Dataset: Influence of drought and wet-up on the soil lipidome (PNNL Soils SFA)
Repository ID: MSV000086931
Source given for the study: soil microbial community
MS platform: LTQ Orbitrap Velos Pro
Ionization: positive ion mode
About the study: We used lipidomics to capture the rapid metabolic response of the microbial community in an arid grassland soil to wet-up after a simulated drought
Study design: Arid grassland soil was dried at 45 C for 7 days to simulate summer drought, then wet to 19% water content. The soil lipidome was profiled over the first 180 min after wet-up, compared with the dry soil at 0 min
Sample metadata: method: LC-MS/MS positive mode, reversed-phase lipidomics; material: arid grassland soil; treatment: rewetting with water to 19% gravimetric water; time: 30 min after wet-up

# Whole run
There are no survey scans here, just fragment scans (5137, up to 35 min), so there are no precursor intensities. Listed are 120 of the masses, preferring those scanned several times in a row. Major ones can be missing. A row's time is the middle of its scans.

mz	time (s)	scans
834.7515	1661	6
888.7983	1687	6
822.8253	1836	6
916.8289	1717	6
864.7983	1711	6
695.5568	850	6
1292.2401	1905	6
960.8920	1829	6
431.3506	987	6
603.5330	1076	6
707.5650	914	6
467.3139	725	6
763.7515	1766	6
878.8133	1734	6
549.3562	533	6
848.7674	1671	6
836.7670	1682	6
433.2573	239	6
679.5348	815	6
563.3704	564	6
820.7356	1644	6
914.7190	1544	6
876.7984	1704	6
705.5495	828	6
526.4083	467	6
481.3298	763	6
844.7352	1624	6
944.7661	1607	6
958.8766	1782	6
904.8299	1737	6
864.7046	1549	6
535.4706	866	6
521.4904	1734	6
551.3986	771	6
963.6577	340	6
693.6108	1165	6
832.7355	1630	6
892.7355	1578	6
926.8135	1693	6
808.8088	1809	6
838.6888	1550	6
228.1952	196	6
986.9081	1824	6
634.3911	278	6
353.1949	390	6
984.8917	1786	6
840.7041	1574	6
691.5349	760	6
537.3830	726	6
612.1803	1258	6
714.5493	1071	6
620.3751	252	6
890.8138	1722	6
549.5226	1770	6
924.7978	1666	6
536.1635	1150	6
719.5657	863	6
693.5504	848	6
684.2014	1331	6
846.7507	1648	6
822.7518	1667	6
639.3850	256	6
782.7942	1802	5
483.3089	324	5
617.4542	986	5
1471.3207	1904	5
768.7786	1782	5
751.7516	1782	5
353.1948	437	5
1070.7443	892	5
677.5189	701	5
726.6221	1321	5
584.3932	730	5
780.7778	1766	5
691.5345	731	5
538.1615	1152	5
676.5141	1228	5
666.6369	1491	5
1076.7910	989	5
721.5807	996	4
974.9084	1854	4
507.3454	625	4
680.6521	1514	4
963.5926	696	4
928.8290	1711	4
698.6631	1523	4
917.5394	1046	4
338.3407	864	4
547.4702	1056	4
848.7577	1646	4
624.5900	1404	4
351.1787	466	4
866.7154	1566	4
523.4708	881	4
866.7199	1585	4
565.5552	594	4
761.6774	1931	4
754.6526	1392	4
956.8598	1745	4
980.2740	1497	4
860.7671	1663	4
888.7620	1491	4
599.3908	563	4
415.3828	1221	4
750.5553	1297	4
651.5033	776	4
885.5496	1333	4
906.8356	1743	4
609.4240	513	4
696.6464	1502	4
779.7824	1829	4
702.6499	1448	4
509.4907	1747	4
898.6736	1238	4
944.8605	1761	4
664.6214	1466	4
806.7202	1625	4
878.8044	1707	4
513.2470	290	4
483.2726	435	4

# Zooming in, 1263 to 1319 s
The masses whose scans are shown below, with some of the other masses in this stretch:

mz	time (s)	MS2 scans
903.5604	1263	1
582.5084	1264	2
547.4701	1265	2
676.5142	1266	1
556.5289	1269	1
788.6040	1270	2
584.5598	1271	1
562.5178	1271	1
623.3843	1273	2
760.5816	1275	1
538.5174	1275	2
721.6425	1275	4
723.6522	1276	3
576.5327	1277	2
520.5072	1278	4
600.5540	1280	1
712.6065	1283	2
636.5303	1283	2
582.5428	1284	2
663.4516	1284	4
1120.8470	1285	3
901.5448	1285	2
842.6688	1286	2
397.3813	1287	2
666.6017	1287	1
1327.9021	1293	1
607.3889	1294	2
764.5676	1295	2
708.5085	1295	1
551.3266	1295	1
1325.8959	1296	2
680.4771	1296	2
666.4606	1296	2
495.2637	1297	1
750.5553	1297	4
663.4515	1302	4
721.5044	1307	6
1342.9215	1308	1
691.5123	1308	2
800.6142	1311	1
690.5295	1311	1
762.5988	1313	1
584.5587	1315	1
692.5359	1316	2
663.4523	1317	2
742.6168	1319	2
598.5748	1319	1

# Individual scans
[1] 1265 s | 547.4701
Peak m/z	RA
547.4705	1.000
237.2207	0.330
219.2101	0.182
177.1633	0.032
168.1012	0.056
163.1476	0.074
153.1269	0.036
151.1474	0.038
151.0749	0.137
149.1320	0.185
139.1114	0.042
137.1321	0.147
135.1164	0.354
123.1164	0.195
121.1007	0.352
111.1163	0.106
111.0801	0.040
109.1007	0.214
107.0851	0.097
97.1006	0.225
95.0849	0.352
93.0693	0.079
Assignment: Ion formula C35H63O4+; adduct and structure open. Class: Glycerolipids.
Peak assignments: 547.4705: C35H63O4+ precursor; 237.2207: C16H29O+; 219.2101: C16H27+; 177.1633: C13H21+; 163.1476: C12H19+; 153.1269: C10H17O+; 151.1474: C11H19+; 151.0749: C9H11O2+; 149.1320: C11H17+; 139.1114: C9H15O+; 137.1321: C10H17+; 135.1164: C10H15+; 123.1164: C9H15+; 121.1007: C9H13+; 111.1163: C8H15+; 111.0801: C7H11O+; 109.1007: C8H13+; 107.0851: C8H11+; 97.1006: C7H13+; 95.0849: C7H11+; 93.0693: C7H9+

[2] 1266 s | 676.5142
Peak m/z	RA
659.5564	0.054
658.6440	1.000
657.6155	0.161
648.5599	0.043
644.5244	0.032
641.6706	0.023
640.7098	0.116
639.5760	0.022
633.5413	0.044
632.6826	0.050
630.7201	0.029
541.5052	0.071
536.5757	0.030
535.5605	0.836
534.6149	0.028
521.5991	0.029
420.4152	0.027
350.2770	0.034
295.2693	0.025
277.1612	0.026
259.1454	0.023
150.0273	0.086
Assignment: Likely inorganic or metal-containing ion.

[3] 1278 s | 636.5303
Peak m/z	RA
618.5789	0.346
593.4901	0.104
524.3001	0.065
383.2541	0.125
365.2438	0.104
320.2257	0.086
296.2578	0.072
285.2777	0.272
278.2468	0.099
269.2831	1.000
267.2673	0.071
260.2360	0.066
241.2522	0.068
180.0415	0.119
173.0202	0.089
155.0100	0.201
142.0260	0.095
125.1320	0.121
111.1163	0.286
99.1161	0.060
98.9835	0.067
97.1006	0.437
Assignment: [M+H]+ of PE O-30:0, C35H74NO6P.
Peak assignments: 593.4901: C33H70O6P+ (C2H5N lost); 383.2541: C18H40O6P+; 365.2438: C18H38O5P+; 296.2578: C18H34NO2+; 285.2777: C18H37O2+; 278.2468: C18H32NO+; 269.2831: C18H37O+; 267.2673: C18H35O+; 260.2360: C18H30N+; 241.2522: C16H33O+; 180.0415: C5H11NO4P+; 173.0202: C3H10O6P+; 155.0100: C3H8O5P+; 142.0260: C2H9NO4P+; 125.1320: C9H17+; 111.1163: C8H15+; 99.1161: C7H15+; 98.9835: H4O4P+; 97.1006: C7H13+

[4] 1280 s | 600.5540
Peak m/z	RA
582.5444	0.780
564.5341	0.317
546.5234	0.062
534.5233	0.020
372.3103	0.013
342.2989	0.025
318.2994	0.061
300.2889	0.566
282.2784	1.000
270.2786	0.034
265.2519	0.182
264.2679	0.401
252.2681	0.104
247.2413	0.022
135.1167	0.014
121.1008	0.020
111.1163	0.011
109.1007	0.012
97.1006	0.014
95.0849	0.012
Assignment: Ion C36H74NO5+, likely [M+H]+ of C36H73NO5; structure open.
Peak assignments: 582.5444: C36H72NO4+ (H2O lost); 564.5341: C36H70NO3+ (2 H2O lost); 546.5234: C36H68NO2+ (3 H2O lost); 318.2994: C18H40NO3+; 300.2889: C18H38NO2+; 282.2784: C18H36NO+; 265.2519: C18H33O+; 264.2679: C18H34N+; 252.2681: C17H34N+

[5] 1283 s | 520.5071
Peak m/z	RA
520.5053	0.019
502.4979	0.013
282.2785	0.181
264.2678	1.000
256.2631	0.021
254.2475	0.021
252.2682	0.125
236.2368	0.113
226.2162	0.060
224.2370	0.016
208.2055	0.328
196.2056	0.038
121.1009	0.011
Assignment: [M+H-H2O]+ of Cer 34:1;O2, C34H67NO3 (rule-based lipid annotation). Only the total of carbons and double bonds is known.
Peak assignments: 520.5053: C34H66NO2+ precursor; 282.2785: C18H36NO+; 264.2678: C18H34N+; 252.2682: C17H34N+; 236.2368: C16H30N+; 226.2162: C14H28NO+; 208.2055: C14H26N+

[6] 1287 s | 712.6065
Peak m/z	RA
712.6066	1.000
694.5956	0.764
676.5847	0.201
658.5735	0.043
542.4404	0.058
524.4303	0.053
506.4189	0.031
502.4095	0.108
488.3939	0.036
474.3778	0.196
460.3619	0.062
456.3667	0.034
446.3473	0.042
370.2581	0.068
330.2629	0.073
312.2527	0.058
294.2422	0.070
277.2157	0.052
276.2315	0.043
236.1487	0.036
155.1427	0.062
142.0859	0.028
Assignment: Ion C42H82NO7+, likely [M+H]+ of C42H81NO7; structure open.
Peak assignments: 712.6066: C42H82NO7+ precursor; 694.5956: C42H80NO6+ (H2O lost); 676.5847: C42H78NO5+ (2 H2O lost); 658.5735: C42H76NO4+ (3 H2O lost); 542.4404: C31H60NO6+ (C11H22O lost); 524.4303: C31H58NO5+ (C11H24O2 lost); 502.4095: C28H56NO6+; 488.3939: C27H54NO6+; 474.3778: C26H52NO6+; 460.3619: C25H50NO6+; 456.3667: C26H50NO5+; 446.3473: C24H48NO6+; 370.2581: C20H36NO5+; 330.2629: C18H36NO4+; 312.2527: C18H34NO3+; 294.2422: C18H32NO2+; 277.2157: C18H29O2+; 276.2315: C18H30NO+; 236.1487: C10H22NO5+; 155.1427: C10H19O+

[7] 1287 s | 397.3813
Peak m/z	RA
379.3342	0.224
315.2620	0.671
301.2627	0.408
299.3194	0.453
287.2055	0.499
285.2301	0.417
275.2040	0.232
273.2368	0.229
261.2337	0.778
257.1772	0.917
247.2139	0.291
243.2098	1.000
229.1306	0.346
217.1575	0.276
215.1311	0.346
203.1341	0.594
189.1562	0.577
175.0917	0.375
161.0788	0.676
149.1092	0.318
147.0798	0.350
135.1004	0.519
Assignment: Tentative composition C29H49+. Much of the strong signal is not assigned to this ion.

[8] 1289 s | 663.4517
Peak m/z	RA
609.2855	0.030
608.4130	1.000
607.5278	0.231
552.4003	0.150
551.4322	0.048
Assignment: Likely Tris(2,4-di-tert-butylphenyl)phosphate, CC(C)(C)c1ccc(OP(=O)(Oc2ccc(C(C)(C)C)cc2C(C)(C)C)Oc2ccc(C(C)(C)C)cc2C(C)(C)C)c(C(C)(C)C)c1 (C42H63O4P, [M+H]+). Class: Organic phosphoric acids and derivatives. This scan alone may not settle the call.
Structure candidates for C42H63O4P [M+H]+, most likely first: Tris(2,4-di-tert-butylphenyl)phosphate, CC(C)(C)c1ccc(OP(=O)(Oc2ccc(C(C)(C)C)cc2C(C)(C)C)Oc2ccc(C(C)(C)C)cc2C(C)(C)C)c(C(C)(C)C)c1, p=0.77; none of these, p=0.23

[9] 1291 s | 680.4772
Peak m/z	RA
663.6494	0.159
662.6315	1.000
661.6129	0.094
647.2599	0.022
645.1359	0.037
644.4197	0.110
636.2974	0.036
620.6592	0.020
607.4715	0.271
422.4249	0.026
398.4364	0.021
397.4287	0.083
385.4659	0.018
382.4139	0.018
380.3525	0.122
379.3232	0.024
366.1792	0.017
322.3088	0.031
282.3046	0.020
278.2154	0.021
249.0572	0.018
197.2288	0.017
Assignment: Tentative composition C42H67NO4P+. Another ion of the same compound would help confirm this. Much of the strong signal is not assigned to this ion.

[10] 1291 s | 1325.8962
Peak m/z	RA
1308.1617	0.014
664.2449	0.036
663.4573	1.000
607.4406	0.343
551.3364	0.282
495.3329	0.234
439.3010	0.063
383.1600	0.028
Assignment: Ion formula C84H127O8P2+; adduct and structure open. Another ion of the same compound would help confirm this. Much of the strong signal is not assigned to this ion.

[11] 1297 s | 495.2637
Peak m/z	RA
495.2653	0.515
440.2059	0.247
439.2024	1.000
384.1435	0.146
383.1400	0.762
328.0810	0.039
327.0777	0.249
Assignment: Ion formula C30H40O4P+; adduct and structure open. Class: Organic phosphoric acids and derivatives.
Peak assignments: 495.2653: C30H40O4P+ precursor; 439.2024: C26H32O4P+ (C4H8 lost); 383.1400: C22H24O4P+ (C8H16 lost); 327.0777: C18H16O4P+ (C12H24 lost)

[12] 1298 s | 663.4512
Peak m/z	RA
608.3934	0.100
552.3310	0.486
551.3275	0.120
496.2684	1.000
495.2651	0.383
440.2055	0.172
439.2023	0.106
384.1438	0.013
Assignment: Ion formula C42H64O4P+; adduct and structure open. Much of the strong signal is not assigned to this ion.

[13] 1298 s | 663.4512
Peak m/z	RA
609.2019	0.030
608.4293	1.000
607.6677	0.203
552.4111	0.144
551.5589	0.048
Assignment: Ion formula C42H64O4P+; adduct and structure open. This scan alone may not settle the call.

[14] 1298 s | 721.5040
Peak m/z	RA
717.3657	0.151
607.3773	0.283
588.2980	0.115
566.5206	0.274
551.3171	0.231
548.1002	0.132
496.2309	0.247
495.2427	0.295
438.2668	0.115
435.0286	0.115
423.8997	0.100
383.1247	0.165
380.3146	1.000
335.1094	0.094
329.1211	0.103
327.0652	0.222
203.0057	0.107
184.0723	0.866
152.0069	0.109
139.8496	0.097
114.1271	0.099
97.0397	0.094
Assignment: Small ions: 114.1271 C7H16N+, 97.0397 C4H5N2O+. Formula: undetermined. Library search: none.

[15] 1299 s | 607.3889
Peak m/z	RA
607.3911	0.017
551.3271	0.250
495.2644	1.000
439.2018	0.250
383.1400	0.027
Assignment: Ion C38H56O4P+, likely [M+H]+ of C38H55O4P; structure open.
Peak assignments: 607.3911: C38H56O4P+ precursor; 551.3271: C34H48O4P+ (C4H8 lost); 495.2644: C30H40O4P+ (C8H16 lost); 439.2018: C26H32O4P+ (C12H24 lost)
Structure candidates for C38H55O4P [M+H]+, most likely first: CC(C)(C)c1ccc(OP(=O)(Oc2ccc(C(C)(C)C)cc2C(C)(C)C)Oc2ccc(C(C)(C)C)cc2C(C)(C)C)cc1 (in silico), p=0.16; (2-tert-butylphenyl) bis(2,4-ditert-butylphenyl) phosphate, CC(C)(C)c1ccc(OP(=O)(Oc2ccccc2C(C)(C)C)Oc2ccc(C(C)(C)C)cc2C(C)(C)C)c(C(C)(C)C)c1, p=0.04; none of these, p=0.80

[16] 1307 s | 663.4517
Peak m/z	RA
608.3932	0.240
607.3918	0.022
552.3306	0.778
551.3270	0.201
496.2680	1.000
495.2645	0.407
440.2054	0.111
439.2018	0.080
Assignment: Ion formula C42H64O4P+; adduct and structure open. Much of the strong signal is not assigned to this ion.

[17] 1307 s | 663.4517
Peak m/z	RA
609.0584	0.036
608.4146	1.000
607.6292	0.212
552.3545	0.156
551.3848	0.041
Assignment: Likely Tris(2,4-di-tert-butylphenyl)phosphate, CC(C)(C)c1ccc(OP(=O)(Oc2ccc(C(C)(C)C)cc2C(C)(C)C)Oc2ccc(C(C)(C)C)cc2C(C)(C)C)c(C(C)(C)C)c1 (C42H63O4P, [M+H]+). Class: Organic phosphoric acids and derivatives. This scan alone may not settle the call.
Structure candidates for C42H63O4P [M+H]+, most likely first: Tris(2,4-di-tert-butylphenyl)phosphate, CC(C)(C)c1ccc(OP(=O)(Oc2ccc(C(C)(C)C)cc2C(C)(C)C)Oc2ccc(C(C)(C)C)cc2C(C)(C)C)c(C(C)(C)C)c1, p=0.77; none of these, p=0.23

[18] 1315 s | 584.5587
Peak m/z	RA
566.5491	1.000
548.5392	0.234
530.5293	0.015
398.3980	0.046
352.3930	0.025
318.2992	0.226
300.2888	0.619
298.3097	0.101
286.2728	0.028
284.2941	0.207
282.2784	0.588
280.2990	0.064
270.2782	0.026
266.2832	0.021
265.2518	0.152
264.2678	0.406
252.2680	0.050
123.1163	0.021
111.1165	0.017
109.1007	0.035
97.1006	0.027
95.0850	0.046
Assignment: Level 3: C36H73NO4 | [M+H]+ | Cer 36:0;O3 or isomer. Class: ceramide.
Peak assignments: 566.5491: C36H72NO3+ (H2O lost); 548.5392: C36H70NO2+ (2 H2O lost); 530.5293: C36H68NO+ (3 H2O lost); 318.2992: C18H40NO3+; 300.2888: C18H38NO2+; 284.2941: C18H38NO+; 282.2784: C18H36NO+; 265.2518: C18H33O+; 264.2678: C18H34N+; 252.2680: C17H34N+; 95.0850: C7H11+

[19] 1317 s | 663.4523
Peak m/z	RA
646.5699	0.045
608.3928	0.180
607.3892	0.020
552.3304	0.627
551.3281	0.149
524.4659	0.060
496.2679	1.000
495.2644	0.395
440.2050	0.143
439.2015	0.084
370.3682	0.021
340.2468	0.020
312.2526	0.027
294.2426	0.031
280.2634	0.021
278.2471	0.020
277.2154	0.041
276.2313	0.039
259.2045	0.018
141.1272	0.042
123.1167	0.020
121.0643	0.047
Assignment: Ion formula C42H64O4P+; adduct and structure open. Much of the strong signal is not assigned to this ion.

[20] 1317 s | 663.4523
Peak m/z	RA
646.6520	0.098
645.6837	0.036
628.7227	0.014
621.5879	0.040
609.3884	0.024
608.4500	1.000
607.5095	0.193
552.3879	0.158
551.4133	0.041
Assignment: Ion formula C42H64O4P+; adduct and structure open. This scan alone may not settle the call. Much of the strong signal is not assigned to this ion.

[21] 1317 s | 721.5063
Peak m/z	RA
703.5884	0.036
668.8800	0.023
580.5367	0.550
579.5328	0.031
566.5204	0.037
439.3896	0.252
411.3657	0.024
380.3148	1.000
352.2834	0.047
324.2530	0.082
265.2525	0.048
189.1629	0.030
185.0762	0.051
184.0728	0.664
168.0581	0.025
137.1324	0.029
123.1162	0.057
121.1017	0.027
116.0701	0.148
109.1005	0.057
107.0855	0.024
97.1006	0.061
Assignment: Small ions: 123.1162 C9H15+, 116.0701 C5H10NO2+, 109.1005 C8H13+, 97.1006 C7H13+. Formula: undetermined. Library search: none.

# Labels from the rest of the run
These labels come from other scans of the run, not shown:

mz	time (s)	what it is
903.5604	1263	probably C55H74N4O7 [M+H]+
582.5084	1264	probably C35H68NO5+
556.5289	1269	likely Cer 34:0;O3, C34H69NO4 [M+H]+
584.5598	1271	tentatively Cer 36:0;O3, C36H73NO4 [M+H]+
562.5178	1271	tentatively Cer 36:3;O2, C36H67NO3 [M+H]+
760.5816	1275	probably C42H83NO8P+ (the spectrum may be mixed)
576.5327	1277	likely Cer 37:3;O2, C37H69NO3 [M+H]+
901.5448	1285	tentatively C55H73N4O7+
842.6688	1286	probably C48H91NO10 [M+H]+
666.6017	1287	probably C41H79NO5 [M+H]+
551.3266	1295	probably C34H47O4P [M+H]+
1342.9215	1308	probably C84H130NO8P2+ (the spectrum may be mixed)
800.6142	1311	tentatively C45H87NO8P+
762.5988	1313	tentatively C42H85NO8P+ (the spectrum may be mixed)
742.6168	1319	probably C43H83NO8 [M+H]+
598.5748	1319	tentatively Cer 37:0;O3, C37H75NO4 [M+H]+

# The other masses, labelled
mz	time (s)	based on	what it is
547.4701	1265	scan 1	C35H63O4+
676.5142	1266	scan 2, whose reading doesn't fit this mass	unlabelled
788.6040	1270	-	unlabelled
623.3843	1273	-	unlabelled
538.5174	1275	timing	probably [M+H]+ of the molecule that gives 520.5072 (Cer 34:1;O2)
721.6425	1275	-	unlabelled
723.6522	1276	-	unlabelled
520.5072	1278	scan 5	Cer 34:1;O2, C34H67NO3 [M+H-H2O]+
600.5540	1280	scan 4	probably C36H73NO5 [M+H]+
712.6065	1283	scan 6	probably C42H81NO7 [M+H]+
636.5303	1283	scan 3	PE O-30:0, C35H74NO6P [M+H]+
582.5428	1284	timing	probably [M+H-H2O]+ of the molecule that gives 600.5540 (C36H73NO5)
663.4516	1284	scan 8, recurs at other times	likely Tris(2,4-di-tert-butylphenyl)phosphate, C42H63O4P [M+H]+, usually a lab contaminant (perhaps background, or a peak's tail)
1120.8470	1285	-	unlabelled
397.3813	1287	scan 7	tentatively C29H49+ (the spectrum may be mixed)
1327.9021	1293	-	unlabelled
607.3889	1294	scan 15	probably C38H55O4P [M+H]+
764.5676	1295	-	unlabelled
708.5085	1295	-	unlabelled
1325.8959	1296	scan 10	probably C84H127O8P2+ (the spectrum may be mixed)
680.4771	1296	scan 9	tentatively C42H67NO4P+ (the spectrum may be mixed)
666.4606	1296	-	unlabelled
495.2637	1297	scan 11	C30H40O4P+
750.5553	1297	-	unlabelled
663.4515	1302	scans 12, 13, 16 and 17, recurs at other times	likely Tris(2,4-di-tert-butylphenyl)phosphate, C42H63O4P [M+H]+, usually a lab contaminant (perhaps background, or a peak's tail)
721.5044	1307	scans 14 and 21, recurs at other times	unlabelled (perhaps background, or a peak's tail)
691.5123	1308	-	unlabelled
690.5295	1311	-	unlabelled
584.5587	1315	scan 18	tentatively Cer 36:0;O3 or an isomer, C36H73NO4 [M+H]+
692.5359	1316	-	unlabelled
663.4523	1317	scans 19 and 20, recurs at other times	probably C42H64O4P+ (the spectrum may be mixed) (perhaps background, or a peak's tail)

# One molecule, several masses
- At 1278 s, 2 masses probably come from one molecule, Cer 34:1;O2 (C34H67NO3): 520.5072 [M+H-H2O]+ and 538.5174 [M+H]+.
- At 1280 s, 2 masses probably come from one molecule, C36H73NO5: 600.5540 [M+H]+ and 582.5428 [M+H-H2O]+.